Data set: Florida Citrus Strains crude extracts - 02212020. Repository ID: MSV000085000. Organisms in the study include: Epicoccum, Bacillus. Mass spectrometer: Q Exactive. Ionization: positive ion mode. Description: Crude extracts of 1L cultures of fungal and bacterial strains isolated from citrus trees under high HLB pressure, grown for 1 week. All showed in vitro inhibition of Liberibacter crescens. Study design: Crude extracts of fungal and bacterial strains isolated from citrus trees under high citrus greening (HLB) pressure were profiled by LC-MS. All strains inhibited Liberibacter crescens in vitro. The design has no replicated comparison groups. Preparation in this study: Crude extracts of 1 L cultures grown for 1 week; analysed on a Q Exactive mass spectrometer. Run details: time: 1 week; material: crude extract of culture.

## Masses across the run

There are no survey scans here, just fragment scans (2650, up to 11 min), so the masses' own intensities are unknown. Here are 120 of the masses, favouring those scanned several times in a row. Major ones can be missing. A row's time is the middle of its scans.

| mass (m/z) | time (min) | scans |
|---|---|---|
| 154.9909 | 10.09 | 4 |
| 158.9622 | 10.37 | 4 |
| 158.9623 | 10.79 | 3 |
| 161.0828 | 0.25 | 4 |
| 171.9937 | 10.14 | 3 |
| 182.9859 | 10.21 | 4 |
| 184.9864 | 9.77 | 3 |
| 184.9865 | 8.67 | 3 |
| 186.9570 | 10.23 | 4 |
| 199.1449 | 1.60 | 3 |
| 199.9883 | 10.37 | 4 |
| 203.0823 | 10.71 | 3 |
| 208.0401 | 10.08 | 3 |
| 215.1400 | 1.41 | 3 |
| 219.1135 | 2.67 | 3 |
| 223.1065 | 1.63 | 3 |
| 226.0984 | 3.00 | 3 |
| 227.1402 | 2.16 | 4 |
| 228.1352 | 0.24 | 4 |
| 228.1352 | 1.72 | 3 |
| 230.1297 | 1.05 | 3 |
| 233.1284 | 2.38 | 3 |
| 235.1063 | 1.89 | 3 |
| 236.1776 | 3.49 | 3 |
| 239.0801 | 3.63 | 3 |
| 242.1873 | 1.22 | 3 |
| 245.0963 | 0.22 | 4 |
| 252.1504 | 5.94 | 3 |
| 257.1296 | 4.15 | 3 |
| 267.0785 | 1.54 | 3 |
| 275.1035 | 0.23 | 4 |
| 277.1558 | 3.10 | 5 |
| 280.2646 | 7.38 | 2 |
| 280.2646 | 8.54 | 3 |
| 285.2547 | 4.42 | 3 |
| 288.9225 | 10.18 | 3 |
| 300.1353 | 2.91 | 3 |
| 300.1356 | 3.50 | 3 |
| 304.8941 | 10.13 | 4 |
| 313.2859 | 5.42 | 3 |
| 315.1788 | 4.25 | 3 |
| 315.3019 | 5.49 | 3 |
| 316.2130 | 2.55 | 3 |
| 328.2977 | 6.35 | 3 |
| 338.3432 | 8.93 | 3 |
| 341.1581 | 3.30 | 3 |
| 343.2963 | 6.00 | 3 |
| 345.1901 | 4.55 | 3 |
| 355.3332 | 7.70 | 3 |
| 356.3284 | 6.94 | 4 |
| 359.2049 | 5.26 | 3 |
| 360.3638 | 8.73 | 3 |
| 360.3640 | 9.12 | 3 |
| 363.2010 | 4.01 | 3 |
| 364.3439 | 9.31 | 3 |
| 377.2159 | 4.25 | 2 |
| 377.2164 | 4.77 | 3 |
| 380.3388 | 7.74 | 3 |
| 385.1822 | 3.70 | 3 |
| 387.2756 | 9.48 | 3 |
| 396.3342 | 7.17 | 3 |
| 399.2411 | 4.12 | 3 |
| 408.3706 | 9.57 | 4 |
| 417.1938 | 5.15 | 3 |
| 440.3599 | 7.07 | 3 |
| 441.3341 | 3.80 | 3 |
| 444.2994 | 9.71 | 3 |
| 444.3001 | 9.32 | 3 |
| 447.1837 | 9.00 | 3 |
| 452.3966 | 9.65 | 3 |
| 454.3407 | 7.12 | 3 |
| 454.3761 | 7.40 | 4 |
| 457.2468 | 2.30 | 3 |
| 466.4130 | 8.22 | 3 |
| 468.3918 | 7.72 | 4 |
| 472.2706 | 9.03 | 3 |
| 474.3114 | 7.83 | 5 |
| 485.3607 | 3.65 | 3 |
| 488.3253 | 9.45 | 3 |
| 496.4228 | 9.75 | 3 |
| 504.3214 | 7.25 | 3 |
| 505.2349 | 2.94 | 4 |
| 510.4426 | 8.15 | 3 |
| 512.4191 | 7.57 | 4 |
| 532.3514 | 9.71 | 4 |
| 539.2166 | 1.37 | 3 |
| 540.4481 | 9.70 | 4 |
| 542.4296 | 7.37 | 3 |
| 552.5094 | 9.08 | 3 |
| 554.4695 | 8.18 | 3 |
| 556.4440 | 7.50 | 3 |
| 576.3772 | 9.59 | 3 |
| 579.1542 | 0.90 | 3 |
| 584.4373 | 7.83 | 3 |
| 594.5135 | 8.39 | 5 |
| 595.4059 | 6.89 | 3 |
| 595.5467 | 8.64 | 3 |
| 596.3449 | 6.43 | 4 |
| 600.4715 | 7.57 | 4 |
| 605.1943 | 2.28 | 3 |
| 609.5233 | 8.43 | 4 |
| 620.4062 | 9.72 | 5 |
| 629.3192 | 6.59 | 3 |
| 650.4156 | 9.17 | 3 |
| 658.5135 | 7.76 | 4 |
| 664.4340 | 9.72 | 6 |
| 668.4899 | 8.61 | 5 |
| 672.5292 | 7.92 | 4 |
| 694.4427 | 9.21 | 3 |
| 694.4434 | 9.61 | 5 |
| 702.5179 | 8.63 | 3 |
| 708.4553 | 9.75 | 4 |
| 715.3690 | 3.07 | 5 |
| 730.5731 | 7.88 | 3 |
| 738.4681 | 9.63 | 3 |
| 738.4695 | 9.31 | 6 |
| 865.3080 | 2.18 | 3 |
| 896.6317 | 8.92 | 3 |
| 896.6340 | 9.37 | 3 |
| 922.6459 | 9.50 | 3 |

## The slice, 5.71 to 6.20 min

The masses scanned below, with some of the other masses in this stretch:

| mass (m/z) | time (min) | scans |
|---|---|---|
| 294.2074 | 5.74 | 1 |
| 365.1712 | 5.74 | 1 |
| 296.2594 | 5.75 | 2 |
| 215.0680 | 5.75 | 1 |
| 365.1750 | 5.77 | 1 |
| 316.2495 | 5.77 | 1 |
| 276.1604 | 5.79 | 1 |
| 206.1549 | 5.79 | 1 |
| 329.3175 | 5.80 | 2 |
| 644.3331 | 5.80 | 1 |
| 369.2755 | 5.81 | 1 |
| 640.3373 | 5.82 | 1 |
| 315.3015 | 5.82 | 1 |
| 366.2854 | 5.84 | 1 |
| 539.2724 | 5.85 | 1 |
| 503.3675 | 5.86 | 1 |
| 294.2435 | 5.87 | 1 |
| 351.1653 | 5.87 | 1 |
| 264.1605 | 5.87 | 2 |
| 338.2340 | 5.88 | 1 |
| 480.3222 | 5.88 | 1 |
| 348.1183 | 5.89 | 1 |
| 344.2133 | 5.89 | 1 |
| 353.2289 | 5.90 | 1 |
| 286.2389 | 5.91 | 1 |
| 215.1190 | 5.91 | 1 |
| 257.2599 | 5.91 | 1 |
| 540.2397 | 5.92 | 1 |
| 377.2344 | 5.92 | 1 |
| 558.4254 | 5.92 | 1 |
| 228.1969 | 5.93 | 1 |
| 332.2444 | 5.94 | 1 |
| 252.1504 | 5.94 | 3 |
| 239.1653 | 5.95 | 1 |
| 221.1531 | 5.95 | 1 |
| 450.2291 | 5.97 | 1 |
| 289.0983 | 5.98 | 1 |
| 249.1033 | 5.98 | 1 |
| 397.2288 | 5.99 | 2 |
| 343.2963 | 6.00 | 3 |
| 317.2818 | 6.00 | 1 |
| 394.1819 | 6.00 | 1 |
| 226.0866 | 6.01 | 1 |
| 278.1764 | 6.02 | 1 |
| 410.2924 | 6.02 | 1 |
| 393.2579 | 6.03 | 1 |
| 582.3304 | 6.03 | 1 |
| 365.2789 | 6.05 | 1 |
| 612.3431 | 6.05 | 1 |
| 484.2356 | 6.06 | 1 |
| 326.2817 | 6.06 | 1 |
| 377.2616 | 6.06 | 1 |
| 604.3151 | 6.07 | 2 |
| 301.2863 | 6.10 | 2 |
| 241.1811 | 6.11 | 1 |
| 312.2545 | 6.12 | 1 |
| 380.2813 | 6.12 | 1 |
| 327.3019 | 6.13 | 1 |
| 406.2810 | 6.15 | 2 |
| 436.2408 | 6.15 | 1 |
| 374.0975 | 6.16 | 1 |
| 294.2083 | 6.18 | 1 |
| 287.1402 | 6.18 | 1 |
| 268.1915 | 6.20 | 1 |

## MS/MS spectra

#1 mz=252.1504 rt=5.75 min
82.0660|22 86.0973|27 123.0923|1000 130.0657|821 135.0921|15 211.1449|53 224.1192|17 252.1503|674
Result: Likely formula C16H17N3 ([M+H]+, ion C16H18N3+). Estimated probability 0.99. Class: Indoles and derivatives.
Annotated peaks:
- 252.1503 precursor
- 130.0657 C9H8N+
- 123.0923 C7H11N2+

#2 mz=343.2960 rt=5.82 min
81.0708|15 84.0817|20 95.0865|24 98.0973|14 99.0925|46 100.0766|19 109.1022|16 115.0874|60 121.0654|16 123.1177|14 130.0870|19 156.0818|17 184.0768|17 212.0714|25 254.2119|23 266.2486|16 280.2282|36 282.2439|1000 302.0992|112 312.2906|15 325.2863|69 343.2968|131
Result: Best ion formula, uncertain: C19H39N2O3+. Estimated probability 0.75.
Annotated peaks:
- 343.2968 precursor
- 325.2863 C19H37N2O2+
- 282.2439 C17H32NO2+
- 115.0874 C5H11N2O+
- 99.0925 C5H11N2+

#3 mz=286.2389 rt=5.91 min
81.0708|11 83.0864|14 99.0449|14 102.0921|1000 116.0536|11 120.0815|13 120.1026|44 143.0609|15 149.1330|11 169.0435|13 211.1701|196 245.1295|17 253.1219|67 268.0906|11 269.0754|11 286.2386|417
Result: Best ion formula, uncertain: C16H32NO3+. Estimated probability 0.79.
Annotated peaks:
- 286.2386 precursor
- 211.1701 C13H23O2+
- 120.1026 C5H14NO2+
- 102.0921 C5H12NO+

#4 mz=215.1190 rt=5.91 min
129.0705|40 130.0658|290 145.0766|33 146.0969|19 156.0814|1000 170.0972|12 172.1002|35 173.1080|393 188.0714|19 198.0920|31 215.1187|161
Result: The ion is C13H15N2O+. Estimated probability 1.00.
Annotated peaks:
- 215.1187 precursor
- 173.1080 C11H13N2+
- 156.0814 C11H10N+
- 130.0658 C9H8N+
- 129.0705 C10H9+

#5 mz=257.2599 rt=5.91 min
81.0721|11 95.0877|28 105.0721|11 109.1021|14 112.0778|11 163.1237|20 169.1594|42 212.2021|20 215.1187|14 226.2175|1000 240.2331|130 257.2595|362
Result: Likely formula C15H32N2O ([M+H]+, ion C15H33N2O+). Estimated probability 0.97. Class: Fatty Acyls.
Annotated peaks:
- 257.2595 precursor
- 240.2331 C15H30NO+
- 226.2175 C14H28NO+
- 169.1594 C11H21O+
Structure candidates for C15H32N2O [M+H]+, most likely first:
- N-(2-aminoethyl)-N-methyldodecanamide, CCCCCCCCCCCC(=O)N(C)CCN: 0.21
- N-[2-(methylamino)ethyl]dodecanamide, CCCCCCCCCCCC(=O)NCCNC: 0.13
- not listed: 0.66

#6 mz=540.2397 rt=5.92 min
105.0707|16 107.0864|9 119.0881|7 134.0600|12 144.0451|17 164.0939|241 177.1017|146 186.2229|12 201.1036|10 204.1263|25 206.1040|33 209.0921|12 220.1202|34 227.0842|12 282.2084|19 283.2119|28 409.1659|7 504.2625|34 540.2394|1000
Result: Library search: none. No confident formula. Precursor loses HCl to 504.2625. By mass alone: 164.0939 C7H10N5+, 105.0707 C8H9+.

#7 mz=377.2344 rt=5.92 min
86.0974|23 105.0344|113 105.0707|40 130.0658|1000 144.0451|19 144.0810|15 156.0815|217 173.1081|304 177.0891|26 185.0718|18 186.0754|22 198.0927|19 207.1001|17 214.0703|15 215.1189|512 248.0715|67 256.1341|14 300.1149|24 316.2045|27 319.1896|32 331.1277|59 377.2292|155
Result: Best ion formula, uncertain: C23H29N4O+. Estimated probability 0.61.
Annotated peaks:
- 215.1189 C13H15N2O+
- 173.1081 C11H13N2+
- 156.0815 C11H10N+
- 130.0658 C9H8N+
- 105.0344 C7H5O+

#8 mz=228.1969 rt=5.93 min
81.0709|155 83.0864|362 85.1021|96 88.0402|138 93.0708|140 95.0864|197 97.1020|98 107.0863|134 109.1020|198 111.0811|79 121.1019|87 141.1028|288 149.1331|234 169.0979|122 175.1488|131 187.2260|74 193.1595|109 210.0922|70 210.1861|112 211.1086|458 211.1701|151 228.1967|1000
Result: Likely formula C13H25NO2 ([M+H]+, ion C13H26NO2+). Estimated probability 0.84.
Annotated peaks:
- 228.1967 precursor
- 211.1701 C13H23O2+
- 210.1861 C13H24NO+
- 193.1595 C13H21O+
- 175.1488 C13H19+
- 149.1331 C11H17+
- 121.1019 C9H13+
- 111.0811 C7H11O+
- 109.1020 C8H13+
- 107.0863 C8H11+
- 97.1020 C7H13+
- 95.0864 C7H11+
- 93.0708 C7H9+
- 88.0402 C3H6NO2+
- 85.1021 C6H13+
- 83.0864 C6H11+
- 81.0709 C6H9+

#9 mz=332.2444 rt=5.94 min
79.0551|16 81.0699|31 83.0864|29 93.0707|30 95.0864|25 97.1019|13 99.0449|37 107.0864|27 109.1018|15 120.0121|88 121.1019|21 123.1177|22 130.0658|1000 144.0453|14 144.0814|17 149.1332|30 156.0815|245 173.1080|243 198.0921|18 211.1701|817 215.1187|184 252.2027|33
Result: Best ion formula, uncertain: C17H34NO5+. This ion alone may not settle the call. Estimated probability 0.72.
Annotated peaks:
- 211.1701 C13H23O2+
- 156.0815 C11H10N+
- 130.0658 C9H8N+

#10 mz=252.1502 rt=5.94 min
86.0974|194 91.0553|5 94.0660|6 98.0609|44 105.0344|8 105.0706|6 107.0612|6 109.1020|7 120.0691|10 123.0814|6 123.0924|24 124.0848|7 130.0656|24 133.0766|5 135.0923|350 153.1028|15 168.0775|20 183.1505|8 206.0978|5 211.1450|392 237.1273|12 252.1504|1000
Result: The ion is C16H18N3+. Estimated probability 0.98. Class: Indoles and derivatives.
Annotated peaks:
- 252.1504 precursor
- 135.0923 C8H11N2+
- 130.0656 C9H8N+
- 123.0924 C7H11N2+
- 86.0974 C5H12N+

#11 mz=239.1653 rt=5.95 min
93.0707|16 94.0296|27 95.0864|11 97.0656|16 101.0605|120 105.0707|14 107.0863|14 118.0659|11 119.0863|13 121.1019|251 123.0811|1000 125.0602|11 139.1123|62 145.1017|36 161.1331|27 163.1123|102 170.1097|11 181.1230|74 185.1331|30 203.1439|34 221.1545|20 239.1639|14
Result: The ion is C14H23O3+. Estimated probability 0.97.
Annotated peaks:
- 239.1639 precursor
- 181.1230 C11H17O2+
- 163.1123 C11H15O+
- 139.1123 C9H15O+
- 123.0811 C8H11O+
- 121.1019 C9H13+
- 101.0605 C5H9O2+

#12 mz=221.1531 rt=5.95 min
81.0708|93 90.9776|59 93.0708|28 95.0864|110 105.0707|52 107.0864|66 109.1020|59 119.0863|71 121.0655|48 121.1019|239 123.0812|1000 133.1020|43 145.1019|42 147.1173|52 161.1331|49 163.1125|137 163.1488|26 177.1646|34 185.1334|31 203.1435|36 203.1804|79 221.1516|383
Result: Best ion formula, uncertain: C12H22NaO2+. This ion alone may not settle the call. Estimated probability 0.63.
Annotated peaks:
- 221.1516 precursor
- 161.1331 C12H17+
- 147.1173 C11H15+
- 133.1020 C10H13+
- 123.0812 C8H11O+
- 121.1019 C9H13+
- 119.0863 C9H11+
- 109.1020 C8H13+
- 107.0864 C8H11+
- 105.0707 C8H9+
- 95.0864 C7H11+
- 81.0708 C6H9+

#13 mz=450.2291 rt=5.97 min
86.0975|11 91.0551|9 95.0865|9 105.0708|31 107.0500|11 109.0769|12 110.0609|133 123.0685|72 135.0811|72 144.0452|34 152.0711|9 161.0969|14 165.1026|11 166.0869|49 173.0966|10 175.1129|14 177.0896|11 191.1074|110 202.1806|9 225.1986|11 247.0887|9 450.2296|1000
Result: Best ion formula, uncertain: C27H32NO5+. Estimated probability 0.60.
Annotated peaks:
- 450.2296 precursor
- 202.1806 C11H24NO2+
- 191.1074 C12H15O2+
- 175.1129 C12H15O+
- 173.0966 C12H13O+
- 166.0869 C9H12NO2+
- 161.0969 C11H13O+
- 152.0711 C8H10NO2+
- 144.0452 C9H6NO+
- 135.0811 C9H11O+
- 123.0685 C7H9NO+•
- 110.0609 C6H8NO+
- 107.0500 C7H7O+
- 105.0708 C8H9+
- 95.0865 C7H11+
- 91.0551 C7H7+
- 86.0975 C5H12N+

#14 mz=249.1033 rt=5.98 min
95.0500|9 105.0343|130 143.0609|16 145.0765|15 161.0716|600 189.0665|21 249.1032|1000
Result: Likely formula C16H12N2O ([M+H]+, ion C16H13N2O+). Estimated probability 0.99.
Annotated peaks:
- 249.1032 precursor
- 161.0716 C9H9N2O+
- 105.0343 C7H5O+
Structure candidates for C16H12N2O [M+H]+, most likely first:
- (4-methylquinazolin-2-yl)-phenylmethanone, Cc1nc(C(=O)c2ccccc2)nc2ccccc12: 0.33
- (4-aminoquinolin-2-yl)-phenylmethanone, Nc1cc(C(=O)c2ccccc2)nc2ccccc12: 0.09
- not listed: 0.58

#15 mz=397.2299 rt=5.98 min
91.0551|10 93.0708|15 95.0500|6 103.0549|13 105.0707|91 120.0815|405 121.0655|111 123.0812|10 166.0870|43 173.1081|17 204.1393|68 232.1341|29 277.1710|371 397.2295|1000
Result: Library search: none. No confident formula. By mass alone: 121.0655 C8H9O+, 120.0815 C8H10N+, 105.0707 C8H9+. Often a marker: 120.0815 (phenylalanine immonium); isomers are possible.

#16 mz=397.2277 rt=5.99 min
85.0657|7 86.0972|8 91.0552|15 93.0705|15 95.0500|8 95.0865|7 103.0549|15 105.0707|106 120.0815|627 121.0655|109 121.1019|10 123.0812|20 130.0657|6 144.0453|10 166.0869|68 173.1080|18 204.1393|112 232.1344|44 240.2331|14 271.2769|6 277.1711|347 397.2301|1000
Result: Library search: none. Candidate ion formulas, none certain: C19H33N4O3S+, score 0.20. By mass alone: 121.0655 C8H9O+, 120.0815 C8H10N+, 105.0707 C8H9+. Often a marker: 120.0815 (phenylalanine immonium); isomers are possible.

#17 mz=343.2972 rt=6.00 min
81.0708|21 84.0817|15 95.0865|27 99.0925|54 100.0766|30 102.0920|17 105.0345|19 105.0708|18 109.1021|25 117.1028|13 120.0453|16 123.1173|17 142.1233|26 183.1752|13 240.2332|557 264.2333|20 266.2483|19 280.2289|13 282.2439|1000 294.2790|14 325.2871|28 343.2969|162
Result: The ion is C19H39N2O3+. Estimated probability 1.00.
Annotated peaks:
- 343.2969 precursor
- 282.2439 C17H32NO2+
- 240.2332 C15H30NO+
- 99.0925 C5H11N2+

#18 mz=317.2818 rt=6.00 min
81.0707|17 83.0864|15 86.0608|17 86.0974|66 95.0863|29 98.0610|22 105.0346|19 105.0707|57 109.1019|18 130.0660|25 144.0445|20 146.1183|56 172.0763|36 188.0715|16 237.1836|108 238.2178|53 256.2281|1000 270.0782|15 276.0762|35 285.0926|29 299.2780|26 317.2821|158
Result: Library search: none. Candidate ion formulas, none certain: C17H37N2O3+, score 0.13. By mass alone: 146.1183 C7H16NO2+, 105.0707 C8H9+, 86.0974 C5H12N+.

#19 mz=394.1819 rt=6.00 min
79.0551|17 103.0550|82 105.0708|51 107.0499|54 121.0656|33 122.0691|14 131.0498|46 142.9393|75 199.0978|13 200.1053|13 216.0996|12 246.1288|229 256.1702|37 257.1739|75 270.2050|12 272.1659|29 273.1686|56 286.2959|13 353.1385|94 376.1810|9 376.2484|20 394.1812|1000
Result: Likely formula C27H23NO2 ([M+H]+, ion C27H24NO2+). Estimated probability 0.75.
Annotated peaks:
- 394.1812 precursor
- 246.1288 C18H16N+
- 131.0498 C9H7O+
- 121.0656 C8H9O+
- 107.0499 C7H7O+
- 105.0708 C8H9+
- 103.0550 C8H7+
- 79.0551 C6H7+
Structure candidates for C27H23NO2 [M+H]+, most likely first:
- O=C(O)CC(c1ccccc1)n1c(-c2ccccc2)cc2c1CCc1ccccc1-2: 0.38
- not listed: 0.62

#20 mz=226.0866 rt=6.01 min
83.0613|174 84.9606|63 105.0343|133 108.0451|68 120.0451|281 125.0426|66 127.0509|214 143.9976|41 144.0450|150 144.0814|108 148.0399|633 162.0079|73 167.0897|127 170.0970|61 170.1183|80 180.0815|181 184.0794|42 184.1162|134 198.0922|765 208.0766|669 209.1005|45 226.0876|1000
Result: Likely formula C14H11NO2 ([M+H]+, ion C14H12NO2+). Estimated probability 0.80.
Annotated peaks:
- 226.0876 precursor
- 208.0766 C14H10NO+
- 198.0922 C13H12NO+
- 180.0815 C13H10N+
- 170.0970 C12H12N+
- 148.0399 C8H6NO2+
- 144.0814 C10H10N+
- 144.0450 C9H6NO+
- 120.0451 C7H6NO+
- 108.0451 C6H6NO+
- 105.0343 C7H5O+

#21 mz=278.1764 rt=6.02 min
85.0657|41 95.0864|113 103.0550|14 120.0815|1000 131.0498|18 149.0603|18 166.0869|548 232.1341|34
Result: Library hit: Phe-C7:0; C16H23NO3; [M+H]+; c1ccccc1CC(NC(=O)CCCCCC)C(=O)O. Stereochemistry is not determined.
Annotated peaks:
- 232.1341 C14H18NO2+
- 166.0869 C9H12NO2+ (piece *NC(Cc1ccccc1)C(=O)O)
- 149.0603 C9H9O2+ (piece *C(Cc1ccccc1)C(=O)O)
- 131.0498 C9H7O+
- 120.0815 C8H10N+ phenylalanine immonium
- 103.0550 C8H7+
- 95.0864 C7H11+
- 85.0657 C5H9O+

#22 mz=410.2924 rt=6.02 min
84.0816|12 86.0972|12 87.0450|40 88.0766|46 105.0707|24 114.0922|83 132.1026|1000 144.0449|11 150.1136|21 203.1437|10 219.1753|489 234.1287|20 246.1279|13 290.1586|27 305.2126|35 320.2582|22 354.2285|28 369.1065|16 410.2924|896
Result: Best ion formula, uncertain: C23H40NO5+. Estimated probability 0.73.
Annotated peaks:
- 410.2924 precursor
- 219.1753 C15H23O+
- 132.1026 C6H14NO2+
- 114.0922 C6H12NO+
- 88.0766 C4H10NO+
- 87.0450 C4H7O2+
Structure candidates for C23H39NO5 [M+H]+, most likely first:
- CC=CCCC(CC1OC(=O)C1CCCCCC)OC(=O)C(CC(C)C)NC=O: 0.11
- not listed: 0.89

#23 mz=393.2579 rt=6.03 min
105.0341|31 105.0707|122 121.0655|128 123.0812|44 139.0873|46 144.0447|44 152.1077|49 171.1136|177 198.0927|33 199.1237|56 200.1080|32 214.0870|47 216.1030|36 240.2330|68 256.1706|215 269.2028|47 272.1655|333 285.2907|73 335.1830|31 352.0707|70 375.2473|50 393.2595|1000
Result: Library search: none. Candidate ion formulas, none certain: C22H37N2O2S+, score 0.80. If right, neutral C22H36N2O2S, [M+H]+. If C22H37N2O2S+: assigned product ions: 375.2473 C22H35N2OS+, 272.1655 C17H22NO2+, 269.2028 C18H25N2+, 256.1706 C17H22NO+, 240.2330 C15H30NO+, 216.1030 C13H14NO2+, 214.0870 C13H12NO2+, 200.1080 C13H14NO+, 199.1237 C13H15N2+, 198.0927 C13H12NO+, 171.1136 C8H15N2O2+, 152.1077 C9H14NO+, 144.0447 C9H6NO+, 139.0873 C7H11N2O+, 123.0812 C8H11O+, 121.0655 C8H9O+, 105.0707 C8H9+, 105.0341 C7H5O+. Precursor loses H2O to 375.2473.

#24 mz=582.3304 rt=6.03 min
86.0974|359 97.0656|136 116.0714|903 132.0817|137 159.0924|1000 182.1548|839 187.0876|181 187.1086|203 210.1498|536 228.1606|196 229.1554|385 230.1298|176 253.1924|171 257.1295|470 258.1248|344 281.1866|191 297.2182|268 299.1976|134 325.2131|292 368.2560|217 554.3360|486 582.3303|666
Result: Likely formula C31H43N5O6 ([M+H]+, ion C31H44N5O6+). Estimated probability 1.00. Class: Peptidomimetics.
Annotated peaks:
- 582.3303 precursor
- 554.3360 C30H44N5O5+
- 368.2560 C19H34N3O4+
- 325.2131 C17H29N2O4+
- 299.1976 C15H27N2O4+
- 297.2182 C16H29N2O3+
- 281.1866 C15H25N2O3+
- 258.1248 C14H16N3O2+
- 257.1295 C15H17N2O2+
- 253.1924 C14H25N2O2+
- 230.1298 C13H16N3O+
- 229.1554 C11H21N2O3+
- 228.1606 C12H22NO3+
- 210.1498 C12H20NO2+
- 187.1086 C8H15N2O3+
- 187.0876 C11H11N2O+
- 182.1548 C11H20NO+
- 159.0924 C10H11N2+
- 132.0817 C9H10N+
- 116.0714 C5H10NO2+
- 97.0656 C6H9O+
- 86.0974 C5H12N+

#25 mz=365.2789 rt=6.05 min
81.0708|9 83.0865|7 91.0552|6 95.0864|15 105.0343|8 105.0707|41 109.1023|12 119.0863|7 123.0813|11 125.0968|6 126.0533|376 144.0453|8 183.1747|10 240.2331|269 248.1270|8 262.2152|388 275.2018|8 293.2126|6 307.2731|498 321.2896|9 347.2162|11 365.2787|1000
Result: Lauramidopropyl betaine, CCCCCCCCCCCC(=O)NCCC[N+](C)(C)CC(=O)[O-] or a close isomer (C19H38N2O3, [M+Na]+). Estimated probability 0.93. Class: Carboxylic acids and derivatives.
Annotated peaks:
- 365.2787 precursor
- 307.2731 C17H36N2NaO+
- 262.2152 C15H29NNaO+
- 240.2331 C15H30NO+
- 126.0533 C4H9NNaO2+
- 105.0707 C8H9+

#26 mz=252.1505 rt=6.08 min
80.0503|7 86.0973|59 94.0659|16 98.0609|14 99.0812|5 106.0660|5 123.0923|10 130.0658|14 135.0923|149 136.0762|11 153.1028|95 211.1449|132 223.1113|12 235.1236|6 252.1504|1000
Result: The ion is C16H18N3+.

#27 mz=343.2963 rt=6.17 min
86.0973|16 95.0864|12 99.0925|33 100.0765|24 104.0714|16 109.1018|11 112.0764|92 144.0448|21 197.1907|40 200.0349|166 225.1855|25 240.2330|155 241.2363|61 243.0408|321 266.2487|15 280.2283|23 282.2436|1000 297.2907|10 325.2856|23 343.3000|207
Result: Comes out with scan 25, and the two masses fit one molecule, C19H38N2O3, as [M+Na]+ there and [M+H]+ here. The ion is then C19H39N2O3+.
Annotated peaks:
- 343.3000 precursor
- 282.2436 C17H32NO2+
- 240.2330 C15H30NO+
- 197.1907 C13H25O+
- 112.0764 C6H10NO+

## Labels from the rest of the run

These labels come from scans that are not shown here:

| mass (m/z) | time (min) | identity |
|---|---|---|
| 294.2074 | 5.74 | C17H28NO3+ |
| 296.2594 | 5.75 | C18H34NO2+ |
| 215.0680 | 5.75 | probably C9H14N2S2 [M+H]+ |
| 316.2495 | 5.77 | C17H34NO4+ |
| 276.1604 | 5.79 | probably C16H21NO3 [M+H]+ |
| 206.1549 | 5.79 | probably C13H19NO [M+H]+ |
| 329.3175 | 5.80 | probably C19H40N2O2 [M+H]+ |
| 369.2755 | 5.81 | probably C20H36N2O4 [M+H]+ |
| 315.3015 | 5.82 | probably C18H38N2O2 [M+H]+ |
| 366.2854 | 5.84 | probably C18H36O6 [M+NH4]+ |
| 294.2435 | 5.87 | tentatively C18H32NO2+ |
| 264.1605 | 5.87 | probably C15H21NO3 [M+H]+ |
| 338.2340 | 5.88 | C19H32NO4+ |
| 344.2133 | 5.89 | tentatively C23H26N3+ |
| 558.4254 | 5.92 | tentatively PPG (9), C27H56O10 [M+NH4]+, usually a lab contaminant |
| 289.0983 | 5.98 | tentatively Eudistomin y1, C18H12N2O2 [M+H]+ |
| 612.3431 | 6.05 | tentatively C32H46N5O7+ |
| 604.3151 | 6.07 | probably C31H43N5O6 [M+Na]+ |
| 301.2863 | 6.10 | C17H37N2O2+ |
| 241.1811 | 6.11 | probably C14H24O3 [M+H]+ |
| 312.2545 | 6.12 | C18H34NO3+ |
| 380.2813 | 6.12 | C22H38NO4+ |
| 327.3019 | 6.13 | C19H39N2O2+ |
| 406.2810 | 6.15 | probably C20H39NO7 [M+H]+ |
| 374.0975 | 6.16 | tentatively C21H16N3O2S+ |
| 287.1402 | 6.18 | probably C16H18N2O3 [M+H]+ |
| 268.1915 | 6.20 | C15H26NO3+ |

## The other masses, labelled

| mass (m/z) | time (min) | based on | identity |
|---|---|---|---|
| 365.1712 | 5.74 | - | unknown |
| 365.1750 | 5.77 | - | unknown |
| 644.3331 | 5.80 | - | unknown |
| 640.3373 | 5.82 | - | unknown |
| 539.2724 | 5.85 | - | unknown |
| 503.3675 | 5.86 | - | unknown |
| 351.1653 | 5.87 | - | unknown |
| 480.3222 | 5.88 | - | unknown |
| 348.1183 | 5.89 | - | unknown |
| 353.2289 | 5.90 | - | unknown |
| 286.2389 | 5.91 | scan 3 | tentatively C16H32NO3+ |
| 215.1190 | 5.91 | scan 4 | C13H15N2O+ |
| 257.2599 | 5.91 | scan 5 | probably C15H32N2O [M+H]+ |
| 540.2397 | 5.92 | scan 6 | unknown |
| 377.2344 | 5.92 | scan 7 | tentatively C23H29N4O+ |
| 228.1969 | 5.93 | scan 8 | probably C13H25NO2 [M+H]+ |
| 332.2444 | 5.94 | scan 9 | tentatively C17H34NO5+ |
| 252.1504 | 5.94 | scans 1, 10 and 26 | probably C16H17N3 [M+H]+ |
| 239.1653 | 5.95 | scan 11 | C14H23O3+ |
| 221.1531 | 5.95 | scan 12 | tentatively C12H22NaO2+ |
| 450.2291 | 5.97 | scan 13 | tentatively C27H32NO5+ |
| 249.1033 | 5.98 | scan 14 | probably C16H12N2O [M+H]+ |
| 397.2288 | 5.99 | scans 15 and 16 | unknown |
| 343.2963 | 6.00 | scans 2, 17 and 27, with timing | probably [M+H]+ of the molecule that gives 365.2789 (Lauramidopropyl betaine or an isomer), usually a lab contaminant |
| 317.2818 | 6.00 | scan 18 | unknown |
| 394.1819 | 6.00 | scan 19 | probably C27H23NO2 [M+H]+ |
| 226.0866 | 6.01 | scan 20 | probably C14H11NO2 [M+H]+ |
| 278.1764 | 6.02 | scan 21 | putatively Phe-C7:0, C16H23NO3 [M+H]+ |
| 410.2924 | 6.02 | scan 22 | tentatively C23H40NO5+ |
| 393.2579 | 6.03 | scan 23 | unknown |
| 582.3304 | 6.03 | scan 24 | probably C31H43N5O6 [M+H]+ |
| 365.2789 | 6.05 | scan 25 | Lauramidopropyl betaine or an isomer, C19H38N2O3 [M+Na]+, usually a lab contaminant |
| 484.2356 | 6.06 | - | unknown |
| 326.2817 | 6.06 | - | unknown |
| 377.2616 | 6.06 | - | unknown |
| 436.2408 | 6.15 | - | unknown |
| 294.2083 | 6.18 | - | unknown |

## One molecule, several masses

- At 6.05 min, 2 masses probably come from one molecule, Lauramidopropyl betaine or an isomer (C19H38N2O3), usually a lab contaminant: 365.2789 [M+Na]+ and 343.2963 [M+H]+.